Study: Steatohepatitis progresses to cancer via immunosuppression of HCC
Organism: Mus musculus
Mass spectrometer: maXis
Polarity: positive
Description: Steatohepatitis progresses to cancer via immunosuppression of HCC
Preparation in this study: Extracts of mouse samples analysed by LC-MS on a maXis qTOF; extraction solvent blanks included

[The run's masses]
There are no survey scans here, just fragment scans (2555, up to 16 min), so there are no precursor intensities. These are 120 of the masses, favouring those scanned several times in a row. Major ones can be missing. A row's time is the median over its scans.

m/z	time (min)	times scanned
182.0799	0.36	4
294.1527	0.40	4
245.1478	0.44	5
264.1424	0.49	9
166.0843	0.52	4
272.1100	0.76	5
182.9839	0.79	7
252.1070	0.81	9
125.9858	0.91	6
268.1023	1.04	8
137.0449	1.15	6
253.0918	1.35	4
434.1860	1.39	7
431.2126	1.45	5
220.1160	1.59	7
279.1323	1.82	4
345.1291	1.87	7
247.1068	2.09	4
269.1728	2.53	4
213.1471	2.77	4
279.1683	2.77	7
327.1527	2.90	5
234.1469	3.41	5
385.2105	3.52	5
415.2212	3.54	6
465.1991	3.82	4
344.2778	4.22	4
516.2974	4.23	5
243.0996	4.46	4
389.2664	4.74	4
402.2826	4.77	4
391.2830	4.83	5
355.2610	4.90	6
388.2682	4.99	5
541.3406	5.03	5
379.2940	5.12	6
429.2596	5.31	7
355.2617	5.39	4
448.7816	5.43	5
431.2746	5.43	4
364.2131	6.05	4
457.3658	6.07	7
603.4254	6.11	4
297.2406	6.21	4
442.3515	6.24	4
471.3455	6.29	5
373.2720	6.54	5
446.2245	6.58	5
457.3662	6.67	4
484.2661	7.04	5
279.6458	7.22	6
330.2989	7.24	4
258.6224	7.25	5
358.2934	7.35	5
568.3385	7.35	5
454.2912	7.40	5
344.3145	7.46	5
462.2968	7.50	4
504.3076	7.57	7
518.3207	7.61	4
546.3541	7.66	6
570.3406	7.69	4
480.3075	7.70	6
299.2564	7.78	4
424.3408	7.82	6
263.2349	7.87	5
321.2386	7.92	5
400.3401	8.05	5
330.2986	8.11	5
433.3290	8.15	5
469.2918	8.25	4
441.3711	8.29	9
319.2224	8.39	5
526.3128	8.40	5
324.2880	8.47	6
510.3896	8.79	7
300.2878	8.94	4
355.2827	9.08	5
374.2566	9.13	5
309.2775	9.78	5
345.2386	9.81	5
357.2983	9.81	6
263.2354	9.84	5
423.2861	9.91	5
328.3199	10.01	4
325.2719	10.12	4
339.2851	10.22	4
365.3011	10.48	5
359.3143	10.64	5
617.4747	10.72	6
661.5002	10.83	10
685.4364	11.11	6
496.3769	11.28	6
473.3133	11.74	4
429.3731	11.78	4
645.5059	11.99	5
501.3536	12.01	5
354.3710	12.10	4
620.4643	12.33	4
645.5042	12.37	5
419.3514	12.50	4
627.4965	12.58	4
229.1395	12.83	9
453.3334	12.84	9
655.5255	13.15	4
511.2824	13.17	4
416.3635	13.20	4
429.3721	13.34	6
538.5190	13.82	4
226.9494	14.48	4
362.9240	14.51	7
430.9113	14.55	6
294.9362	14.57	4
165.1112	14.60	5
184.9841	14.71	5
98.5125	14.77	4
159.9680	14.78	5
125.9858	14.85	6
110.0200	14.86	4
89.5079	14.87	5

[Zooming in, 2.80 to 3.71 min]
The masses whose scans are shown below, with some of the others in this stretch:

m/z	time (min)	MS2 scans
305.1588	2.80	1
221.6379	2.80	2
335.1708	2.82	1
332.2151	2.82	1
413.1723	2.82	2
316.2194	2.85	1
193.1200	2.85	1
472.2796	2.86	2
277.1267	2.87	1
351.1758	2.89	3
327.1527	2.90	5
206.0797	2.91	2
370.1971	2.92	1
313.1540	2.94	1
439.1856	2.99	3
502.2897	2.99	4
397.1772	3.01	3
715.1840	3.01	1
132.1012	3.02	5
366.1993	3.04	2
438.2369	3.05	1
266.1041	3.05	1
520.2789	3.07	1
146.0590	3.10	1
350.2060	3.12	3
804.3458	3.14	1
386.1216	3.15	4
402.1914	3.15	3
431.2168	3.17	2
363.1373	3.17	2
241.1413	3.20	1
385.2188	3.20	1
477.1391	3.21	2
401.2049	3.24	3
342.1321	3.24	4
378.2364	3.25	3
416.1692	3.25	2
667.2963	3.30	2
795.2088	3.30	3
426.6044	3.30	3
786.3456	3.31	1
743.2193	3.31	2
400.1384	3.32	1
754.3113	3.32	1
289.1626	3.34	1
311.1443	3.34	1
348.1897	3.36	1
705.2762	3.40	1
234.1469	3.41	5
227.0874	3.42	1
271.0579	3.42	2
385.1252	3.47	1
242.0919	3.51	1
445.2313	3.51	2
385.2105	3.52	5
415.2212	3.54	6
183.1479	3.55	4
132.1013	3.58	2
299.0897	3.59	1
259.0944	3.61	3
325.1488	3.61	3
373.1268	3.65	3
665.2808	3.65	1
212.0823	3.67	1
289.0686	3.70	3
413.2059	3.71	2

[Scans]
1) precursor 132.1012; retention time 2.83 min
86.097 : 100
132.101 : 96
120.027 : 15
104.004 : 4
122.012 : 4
C6H14NO2+; most likely C6H13NO2 as [M+H]+. No structure assigned. Confidence 0.95. Class: Carboxylic acids and derivatives.
Annotated peaks:
132.101 C6H14NO2+ (precursor)
86.097 C5H12N+ (CH2O2 lost)

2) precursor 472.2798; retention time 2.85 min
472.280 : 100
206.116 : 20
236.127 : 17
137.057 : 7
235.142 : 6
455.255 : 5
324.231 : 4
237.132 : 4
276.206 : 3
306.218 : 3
Neutral losses: NH3 to 455.255. Ranked ion formulas (unconfirmed): C26H38N3O5+, score 0.71; C23H42N3O5S+, score 0.18. Top candidate: [M+H]+ of C26H37N3O5. Assuming C26H38N3O5+: peaks explained: 455.255 C26H35N2O5+, 324.231 C22H30NO+, 276.206 C16H26N3O+, 236.127 C13H18NO3+, 235.142 C13H19N2O2+, 206.116 C12H16NO2+. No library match.

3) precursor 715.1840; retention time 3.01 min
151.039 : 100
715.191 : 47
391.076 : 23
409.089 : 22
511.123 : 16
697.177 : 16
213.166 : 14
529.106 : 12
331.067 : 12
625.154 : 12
Neutral losses: H2O to 697.177, C12H20O10 to 391.076. Formula: undetermined. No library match.

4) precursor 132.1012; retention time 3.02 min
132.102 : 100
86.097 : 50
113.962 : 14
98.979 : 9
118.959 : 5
C6H14NO2+; most likely C6H13NO2 as [M+H]+. No structure assigned. Confidence 0.94. Class: Carboxylic acids and derivatives.
Annotated peaks:
132.102 C6H14NO2+ (precursor)
86.097 C5H12N+ (CH2O2 lost)

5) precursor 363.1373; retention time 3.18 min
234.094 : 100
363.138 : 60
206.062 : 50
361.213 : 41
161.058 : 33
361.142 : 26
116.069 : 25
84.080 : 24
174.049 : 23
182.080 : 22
Neutral losses: C5H7NO3 to 234.094. By mass alone: 116.069 C5H10NO2+, 84.080 C5H10N+. Formula: undetermined. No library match.

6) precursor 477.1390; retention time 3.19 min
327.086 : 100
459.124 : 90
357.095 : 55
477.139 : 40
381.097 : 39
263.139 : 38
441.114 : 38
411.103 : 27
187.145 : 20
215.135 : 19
Likely COc1cc(-c2cc(=O)c3c(O)c(C4OC(CO)C(O)C(O)C4O)c(OC)cc3o2)ccc1O or a close isomer (C23H24O11, [M+H]+). Confidence 0.74.
Annotated peaks:
477.139 C23H25O11+ (precursor)
459.124 C23H23O10+ (H2O lost)
441.114 C23H21O9+ (2 H2O lost)
411.103 C22H19O8+
381.097 C21H17O7+
357.095 C19H17O7+ (C4H8O4 lost)
327.086 C18H15O6+ (C5H10O5 lost)
187.145 C14H19+

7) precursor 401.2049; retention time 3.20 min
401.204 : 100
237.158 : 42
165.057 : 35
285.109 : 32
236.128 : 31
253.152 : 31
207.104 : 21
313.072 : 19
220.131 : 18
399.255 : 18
Ranked ion formulas (unconfirmed): C22H29N2O5+, score 0.22. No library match.

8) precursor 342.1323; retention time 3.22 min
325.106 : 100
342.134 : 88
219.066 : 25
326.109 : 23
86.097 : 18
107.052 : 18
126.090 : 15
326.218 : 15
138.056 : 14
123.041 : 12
Ion formula probably C19H20NO5+. A better scan would help confirm this.

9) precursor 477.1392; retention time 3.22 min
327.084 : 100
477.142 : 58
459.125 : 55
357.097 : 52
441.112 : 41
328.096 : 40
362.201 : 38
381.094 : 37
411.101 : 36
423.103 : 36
Neutral losses: H2O to 459.125. Formula: undetermined. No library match.

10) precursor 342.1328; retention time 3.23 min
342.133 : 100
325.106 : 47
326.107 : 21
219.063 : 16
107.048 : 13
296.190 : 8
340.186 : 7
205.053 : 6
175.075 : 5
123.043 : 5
Ion formula probably C19H20NO5+. Confidence 0.68.
Annotated peaks:
342.133 C19H20NO5+ (precursor)
325.106 C19H17O5+ (NH3 lost)
219.063 C12H11O4+ (C7H9NO lost)
175.075 C11H11O2+ (C8H9NO3 lost)
123.043 C7H7O2+
107.048 C7H7O+

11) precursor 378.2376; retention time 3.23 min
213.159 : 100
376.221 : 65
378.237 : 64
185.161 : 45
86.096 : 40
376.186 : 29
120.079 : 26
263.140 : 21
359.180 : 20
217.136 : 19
Ion formula probably C20H32N3O4+.

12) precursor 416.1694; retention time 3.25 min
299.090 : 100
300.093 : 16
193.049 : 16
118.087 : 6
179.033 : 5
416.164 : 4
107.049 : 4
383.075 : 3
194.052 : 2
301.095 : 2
Composition C22H26NO7+; not identified further. Confidence 0.90.
Annotated peaks:
416.164 C22H26NO7+ (precursor)
299.090 C17H15O5+ (C5H11NO2 lost)
193.049 C10H9O4+
179.033 C9H7O4+
118.087 C5H12NO2+

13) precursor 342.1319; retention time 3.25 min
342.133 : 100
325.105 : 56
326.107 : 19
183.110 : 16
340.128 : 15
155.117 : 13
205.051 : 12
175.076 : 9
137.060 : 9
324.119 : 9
Ion formula probably C19H20NO5+.

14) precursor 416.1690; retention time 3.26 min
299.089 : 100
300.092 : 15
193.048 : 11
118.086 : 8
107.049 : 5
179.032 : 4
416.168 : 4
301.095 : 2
Composition C22H26NO7+; not identified further. Confidence 0.90.
Annotated peaks:
416.168 C22H26NO7+ (precursor)
299.089 C17H15O5+ (C5H11NO2 lost)
193.048 C10H9O4+
179.032 C9H7O4+
118.086 C5H12NO2+
107.049 C7H7O+

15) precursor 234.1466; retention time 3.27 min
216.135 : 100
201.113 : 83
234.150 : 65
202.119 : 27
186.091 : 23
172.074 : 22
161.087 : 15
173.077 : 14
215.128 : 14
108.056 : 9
Composition C14H20NO2+; not identified further. Confidence 0.92.
Annotated peaks:
234.150 C14H20NO2+ (precursor)
216.135 C14H18NO+ (H2O lost)
186.091 C12H12NO+
172.074 C11H10NO+

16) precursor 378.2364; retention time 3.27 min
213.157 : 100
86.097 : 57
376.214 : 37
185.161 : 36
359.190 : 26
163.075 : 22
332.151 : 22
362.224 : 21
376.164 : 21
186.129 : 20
Ion formula probably C20H32N3O4+. A better scan would help confirm this.

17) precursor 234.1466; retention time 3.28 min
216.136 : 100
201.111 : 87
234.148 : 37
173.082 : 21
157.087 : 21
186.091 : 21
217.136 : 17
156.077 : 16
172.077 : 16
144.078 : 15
Ion formula probably C14H20NO2+.

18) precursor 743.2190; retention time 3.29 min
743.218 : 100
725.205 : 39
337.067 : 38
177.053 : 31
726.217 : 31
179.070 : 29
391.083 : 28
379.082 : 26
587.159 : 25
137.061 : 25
Neutral losses: H2O to 725.205. Ranked ion formulas (unconfirmed): C36H39O17+, score 0.65. Top candidate: [M+H]+ of C36H38O17. Assuming C36H39O17+: assigned product ions: 725.205 C36H37O16+, 587.159 C25H31O16+, 391.083 C15H19O12+, 337.067 C19H13O6+, 179.070 C10H11O3+, 177.053 C10H9O3+. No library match.

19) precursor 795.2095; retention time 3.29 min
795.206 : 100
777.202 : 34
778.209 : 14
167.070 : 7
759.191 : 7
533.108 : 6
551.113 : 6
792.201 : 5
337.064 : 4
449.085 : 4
Ion formula probably C37H40NaO18+. Another ion of the same compound would help confirm this. Confidence 0.73.
Annotated peaks:
795.206 C37H40NaO18+ (precursor)
777.202 C37H38NaO17+ (H2O lost)
167.070 C9H11O3+

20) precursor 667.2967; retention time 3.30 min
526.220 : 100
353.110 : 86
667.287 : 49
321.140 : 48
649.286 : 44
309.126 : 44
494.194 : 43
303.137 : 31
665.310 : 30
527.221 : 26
Neutral losses: H2O to 649.286. Ranked ion formulas (unconfirmed): C39H43N2O8+, score 0.17. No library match.

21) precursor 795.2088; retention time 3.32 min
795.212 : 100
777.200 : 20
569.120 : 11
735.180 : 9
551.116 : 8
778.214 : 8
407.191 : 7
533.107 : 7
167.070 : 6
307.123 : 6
Neutral losses: H2O to 777.200. Formula: undetermined. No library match.

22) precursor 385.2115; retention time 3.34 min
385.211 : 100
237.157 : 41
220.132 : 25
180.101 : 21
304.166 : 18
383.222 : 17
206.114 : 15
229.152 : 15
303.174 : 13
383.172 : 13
Ion formula probably C22H29N2O4+. A better scan would help confirm this. Confidence 0.86.
Annotated peaks:
385.211 C22H29N2O4+ (precursor)
237.157 C13H21N2O2+ (C9H8O2 lost)
229.152 C11H21N2O3+ (C11H8O lost)
220.132 C13H18NO2+ (C9H11NO2 lost)
180.101 C10H14NO2+

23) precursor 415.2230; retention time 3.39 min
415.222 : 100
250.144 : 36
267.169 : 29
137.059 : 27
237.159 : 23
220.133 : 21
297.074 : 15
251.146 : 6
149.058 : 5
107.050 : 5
C23H31N2O5+; most likely C23H30N2O5 as [M+H]+. No structure assigned. Confidence 0.95. Class: Phenols.
Annotated peaks:
415.222 C23H31N2O5+ (precursor)
267.169 C14H23N2O3+ (C9H8O2 lost)
250.144 C14H20NO3+ (C9H11NO2 lost)
237.159 C13H21N2O2+ (C10H10O3 lost)
220.133 C13H18NO2+ (C10H13NO3 lost)
149.058 C9H9O2+
137.059 C8H9O2+
107.050 C7H7O+
Candidates for C23H30N2O5 [M+H]+, with the chance of each:
COc1cc(CCC(=O)NCCCCNC(=O)CCc2ccc(O)cc2)ccc1O (in silico), p=19%
not listed, p=81%

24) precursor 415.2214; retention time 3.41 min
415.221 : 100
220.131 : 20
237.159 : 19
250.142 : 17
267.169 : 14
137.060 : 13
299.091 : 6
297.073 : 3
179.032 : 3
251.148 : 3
C23H31N2O5+; most likely C23H30N2O5 as [M+H]+. No structure assigned. Confidence 0.96. Class: Phenols.
Annotated peaks:
415.221 C23H31N2O5+ (precursor)
299.091 C17H15O5+ (C6H16N2 lost)
267.169 C14H23N2O3+ (C9H8O2 lost)
250.142 C14H20NO3+ (C9H11NO2 lost)
237.159 C13H21N2O2+ (C10H10O3 lost)
220.131 C13H18NO2+ (C10H13NO3 lost)
179.032 C9H7O4+
137.060 C8H9O2+
Candidates for C23H30N2O5 [M+H]+, with the chance of each:
COc1cc(CCC(=O)NCCCCNC(=O)CCc2ccc(O)cc2)ccc1O (in silico), p=20%
not listed, p=80%

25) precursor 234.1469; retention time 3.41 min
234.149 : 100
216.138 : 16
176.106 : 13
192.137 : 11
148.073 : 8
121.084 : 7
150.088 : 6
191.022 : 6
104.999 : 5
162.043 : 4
Ion formula probably C14H20NO2+.

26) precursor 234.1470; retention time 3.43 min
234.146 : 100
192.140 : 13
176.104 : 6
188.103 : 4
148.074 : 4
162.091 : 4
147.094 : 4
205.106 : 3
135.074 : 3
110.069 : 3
Ion formula probably C14H20NO2+.

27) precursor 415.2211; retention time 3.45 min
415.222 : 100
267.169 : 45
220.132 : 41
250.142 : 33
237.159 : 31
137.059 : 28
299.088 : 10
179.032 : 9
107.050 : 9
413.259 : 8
C23H31N2O5+; most likely C23H30N2O5 as [M+H]+. No structure assigned. Confidence 0.96. Class: Phenols.
Annotated peaks:
415.222 C23H31N2O5+ (precursor)
299.088 C17H15O5+ (C6H16N2 lost)
267.169 C14H23N2O3+ (C9H8O2 lost)
250.142 C14H20NO3+ (C9H11NO2 lost)
237.159 C13H21N2O2+ (C10H10O3 lost)
220.132 C13H18NO2+ (C10H13NO3 lost)
179.032 C9H7O4+
137.059 C8H9O2+
107.050 C7H7O+
Candidates for C23H30N2O5 [M+H]+, with the chance of each:
COc1cc(CCC(=O)NCCCCNC(=O)CCc2ccc(O)cc2)ccc1O (in silico), p=20%
not listed, p=80%

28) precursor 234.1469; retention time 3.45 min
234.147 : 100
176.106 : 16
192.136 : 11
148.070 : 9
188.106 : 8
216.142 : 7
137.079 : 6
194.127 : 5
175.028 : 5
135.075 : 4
Ion formula probably C14H20NO2+.

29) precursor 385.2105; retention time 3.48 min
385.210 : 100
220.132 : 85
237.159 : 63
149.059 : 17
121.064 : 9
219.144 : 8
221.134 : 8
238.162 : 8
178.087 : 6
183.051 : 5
Composition C22H29N2O4+; not identified further. Confidence 0.99.
Annotated peaks:
385.210 C22H29N2O4+ (precursor)
237.159 C13H21N2O2+ (C9H8O2 lost)
220.132 C13H18NO2+ (C9H11NO2 lost)
149.059 C9H9O2+
121.064 C8H9O+

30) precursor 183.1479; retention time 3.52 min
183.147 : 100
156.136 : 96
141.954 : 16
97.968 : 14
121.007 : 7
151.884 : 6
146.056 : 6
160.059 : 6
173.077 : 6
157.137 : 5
C10H19N2O+; most likely C10H18N2O as [M+H]+. No structure assigned. A better scan would help confirm this. Confidence 0.92.
Annotated peaks:
183.147 C10H19N2O+ (precursor)
156.136 C9H18NO+ (HCN lost)

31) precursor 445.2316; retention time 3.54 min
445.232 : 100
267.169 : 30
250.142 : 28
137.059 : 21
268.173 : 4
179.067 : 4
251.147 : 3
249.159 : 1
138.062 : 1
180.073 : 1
Tentatively JBIR-94, COc1cc(CCC(=O)NCCCCNC(=O)CCc2ccc(O)c(OC)c2)ccc1O (C24H32N2O6, [M+H]+). Confidence 0.67. Class: Phenols.
Annotated peaks:
445.232 C24H33N2O6+ (precursor)
267.169 C14H23N2O3+ (C10H10O3 lost)
250.142 C14H20NO3+ (C10H13NO3 lost)
249.159 C14H21N2O2+ (C10H12O4 lost)
137.059 C8H9O2+
Candidates for C24H32N2O6 [M+H]+, with the chance of each:
JBIR-94, COc1cc(CCC(=O)NCCCCNC(=O)CCc2ccc(O)c(OC)c2)ccc1O, p=67%
not listed, p=33%

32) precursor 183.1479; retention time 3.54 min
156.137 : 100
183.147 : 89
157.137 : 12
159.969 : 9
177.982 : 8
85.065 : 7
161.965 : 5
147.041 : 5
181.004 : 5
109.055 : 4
C10H19N2O+; most likely C10H18N2O as [M+H]+. No structure assigned. A better scan would help confirm this. Confidence 0.91.
Annotated peaks:
183.147 C10H19N2O+ (precursor)
156.137 C9H18NO+ (HCN lost)
85.065 C5H9O+ (C5H10N2 lost)

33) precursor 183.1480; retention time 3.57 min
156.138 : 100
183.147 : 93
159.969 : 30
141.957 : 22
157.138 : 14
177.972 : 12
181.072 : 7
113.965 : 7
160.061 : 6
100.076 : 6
C10H19N2O+; most likely C10H18N2O as [M+H]+. No structure assigned. A better scan would help confirm this. Confidence 0.86.
Annotated peaks:
183.147 C10H19N2O+ (precursor)
156.138 C9H18NO+ (HCN lost)
100.076 C5H10NO+ (C5H9N lost)

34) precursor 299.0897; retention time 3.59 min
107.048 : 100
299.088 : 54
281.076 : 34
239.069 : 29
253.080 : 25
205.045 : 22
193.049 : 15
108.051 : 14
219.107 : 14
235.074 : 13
Composition C17H15O5+; not identified further. Confidence 0.93.
Annotated peaks:
299.088 C17H15O5+ (precursor)
239.069 C15H11O3+ (C2H4O2 lost)
235.074 C16H11O2+ (CH2O2 + H2O lost)
193.049 C10H9O4+ (C7H6O lost)
107.048 C7H7O+ (C10H8O4 lost)
Candidates for C17H14O5 [M+H]+, with the chance of each:
O=C1C=C(c2ccc(O)cc2O)C(Cc2ccc(O)cc2)O1, p=13%
not listed, p=87%

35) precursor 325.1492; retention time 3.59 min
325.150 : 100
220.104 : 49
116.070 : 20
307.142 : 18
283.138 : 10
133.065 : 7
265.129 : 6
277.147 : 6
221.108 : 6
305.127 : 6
Neutral losses: C2H2O to 283.138, CH4S to 277.147, C2H4O2 to 265.129. By mass alone: 116.070 C5H10NO2+. Formula: undetermined. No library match.

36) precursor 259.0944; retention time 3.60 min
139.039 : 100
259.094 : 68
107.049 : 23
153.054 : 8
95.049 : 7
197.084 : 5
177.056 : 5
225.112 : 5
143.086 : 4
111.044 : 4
C15H15O4+; most likely C15H14O4 as [M+H]+. No structure assigned. Confidence 0.86.
Annotated peaks:
259.094 C15H15O4+ (precursor)
153.054 C8H9O3+ (C7H6O lost)
143.086 C11H11+ (C4H4O4 lost)
139.039 C7H7O3+ (C8H8O lost)
111.044 C6H7O2+ (C9H8O2 lost)
107.049 C7H7O+ (C8H8O3 lost)
95.049 C6H7O+ (C9H8O3 lost)
Candidates for C15H14O4 [M+H]+, with the chance of each:
Apigeniflavan, Oc1ccc(C2CCc3c(O)cc(O)cc3O2)cc1, p=13%
5'-Hydroxyequol, Oc1ccc(C2COc3cc(O)cc(O)c3C2)cc1, p=11%
not listed, p=76%

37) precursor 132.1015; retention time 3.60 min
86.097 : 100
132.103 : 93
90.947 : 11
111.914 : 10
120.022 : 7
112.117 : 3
C6H14NO2+; most likely C6H13NO2 as [M+H]+. No structure assigned. Confidence 0.95. Class: Carboxylic acids and derivatives.
Annotated peaks:
132.103 C6H14NO2+ (precursor)
86.097 C5H12N+ (CH2O2 lost)

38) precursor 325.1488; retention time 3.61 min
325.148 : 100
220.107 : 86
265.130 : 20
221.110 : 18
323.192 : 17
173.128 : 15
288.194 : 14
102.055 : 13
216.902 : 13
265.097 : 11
Neutral losses: C2H4O2 to 265.130. By mass alone: 102.055 C4H8NO2+. Formula: undetermined. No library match.

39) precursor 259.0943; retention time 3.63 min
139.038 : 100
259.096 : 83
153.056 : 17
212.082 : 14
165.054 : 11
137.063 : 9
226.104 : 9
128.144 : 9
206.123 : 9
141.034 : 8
Ion formula probably C15H15O4+. A better scan would help confirm this. Confidence 0.75.
Annotated peaks:
259.096 C15H15O4+ (precursor)
165.054 C9H9O3+ (C6H6O lost)
139.038 C7H7O3+ (C8H8O lost)

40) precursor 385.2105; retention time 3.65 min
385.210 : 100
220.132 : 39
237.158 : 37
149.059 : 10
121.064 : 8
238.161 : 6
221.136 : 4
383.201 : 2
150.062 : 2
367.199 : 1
Composition C22H29N2O4+; not identified further. Confidence 0.99.
Annotated peaks:
385.210 C22H29N2O4+ (precursor)
237.158 C13H21N2O2+ (C9H8O2 lost)
220.132 C13H18NO2+ (C9H11NO2 lost)
149.059 C9H9O2+
121.064 C8H9O+

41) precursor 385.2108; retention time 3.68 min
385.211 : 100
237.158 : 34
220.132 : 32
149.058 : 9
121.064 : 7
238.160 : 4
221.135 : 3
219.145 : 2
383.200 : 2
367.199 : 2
Composition C22H29N2O4+; not identified further. Confidence 0.99.
Annotated peaks:
385.211 C22H29N2O4+ (precursor)
367.199 C22H27N2O3+ (H2O lost)
237.158 C13H21N2O2+ (C9H8O2 lost)
220.132 C13H18NO2+ (C9H11NO2 lost)
149.058 C9H9O2+
121.064 C8H9O+

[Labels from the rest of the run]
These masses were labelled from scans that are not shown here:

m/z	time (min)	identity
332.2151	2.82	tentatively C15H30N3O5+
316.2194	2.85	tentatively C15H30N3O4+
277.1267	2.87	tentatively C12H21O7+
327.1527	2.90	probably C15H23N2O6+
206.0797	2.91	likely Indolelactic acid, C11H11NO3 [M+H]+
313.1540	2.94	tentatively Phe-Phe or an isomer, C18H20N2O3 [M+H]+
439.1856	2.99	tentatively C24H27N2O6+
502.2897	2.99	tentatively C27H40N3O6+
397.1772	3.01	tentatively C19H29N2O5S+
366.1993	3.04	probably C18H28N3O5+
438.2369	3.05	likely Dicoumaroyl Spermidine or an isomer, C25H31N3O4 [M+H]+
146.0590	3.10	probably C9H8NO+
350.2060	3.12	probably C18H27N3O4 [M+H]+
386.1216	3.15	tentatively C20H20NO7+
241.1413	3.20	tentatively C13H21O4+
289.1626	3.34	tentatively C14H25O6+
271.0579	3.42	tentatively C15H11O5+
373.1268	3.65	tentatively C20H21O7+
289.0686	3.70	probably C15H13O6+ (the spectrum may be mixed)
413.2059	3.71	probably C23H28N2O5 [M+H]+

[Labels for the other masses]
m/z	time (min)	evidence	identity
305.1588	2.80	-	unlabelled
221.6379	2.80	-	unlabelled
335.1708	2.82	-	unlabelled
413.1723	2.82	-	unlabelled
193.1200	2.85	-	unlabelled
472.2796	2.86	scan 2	unlabelled
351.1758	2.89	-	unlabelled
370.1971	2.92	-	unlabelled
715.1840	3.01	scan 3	unlabelled
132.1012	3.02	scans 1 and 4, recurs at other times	probably C6H13NO2 [M+H]+ (perhaps background, or a peak's tail)
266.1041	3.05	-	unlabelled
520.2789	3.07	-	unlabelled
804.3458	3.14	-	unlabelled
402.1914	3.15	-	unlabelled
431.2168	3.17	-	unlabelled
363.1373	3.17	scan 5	unlabelled
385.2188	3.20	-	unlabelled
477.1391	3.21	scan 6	likely COc1cc(-c2cc(=O)c3c(O)c(C4OC(CO)C(O)C(O)C4O)c(OC)cc3o2)ccc1O or an isomer, C23H24O11 [M+H]+
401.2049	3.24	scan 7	unlabelled
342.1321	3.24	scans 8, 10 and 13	tentatively C19H20NO5+
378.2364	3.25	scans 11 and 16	tentatively C20H32N3O4+
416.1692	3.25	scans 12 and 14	C22H26NO7+
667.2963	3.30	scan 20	unlabelled
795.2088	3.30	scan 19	tentatively C37H40NaO18+
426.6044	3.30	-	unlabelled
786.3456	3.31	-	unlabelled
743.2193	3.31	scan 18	unlabelled
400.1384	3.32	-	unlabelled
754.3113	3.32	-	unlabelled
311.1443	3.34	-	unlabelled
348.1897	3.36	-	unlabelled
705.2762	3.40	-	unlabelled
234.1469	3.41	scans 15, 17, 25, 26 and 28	C14H20NO2+
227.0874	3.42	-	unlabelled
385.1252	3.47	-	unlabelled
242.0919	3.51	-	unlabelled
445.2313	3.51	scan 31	tentatively JBIR-94, C24H32N2O6 [M+H]+
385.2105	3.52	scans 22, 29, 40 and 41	tentatively C22H29N2O4+
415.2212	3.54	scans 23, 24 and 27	probably C23H30N2O5 [M+H]+
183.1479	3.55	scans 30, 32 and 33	probably C10H18N2O [M+H]+
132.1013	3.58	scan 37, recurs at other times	probably C6H13NO2 [M+H]+ (perhaps background, or a peak's tail)
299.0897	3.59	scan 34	C17H15O5+
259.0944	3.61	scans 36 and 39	probably C15H14O4 [M+H]+
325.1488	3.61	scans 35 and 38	unlabelled
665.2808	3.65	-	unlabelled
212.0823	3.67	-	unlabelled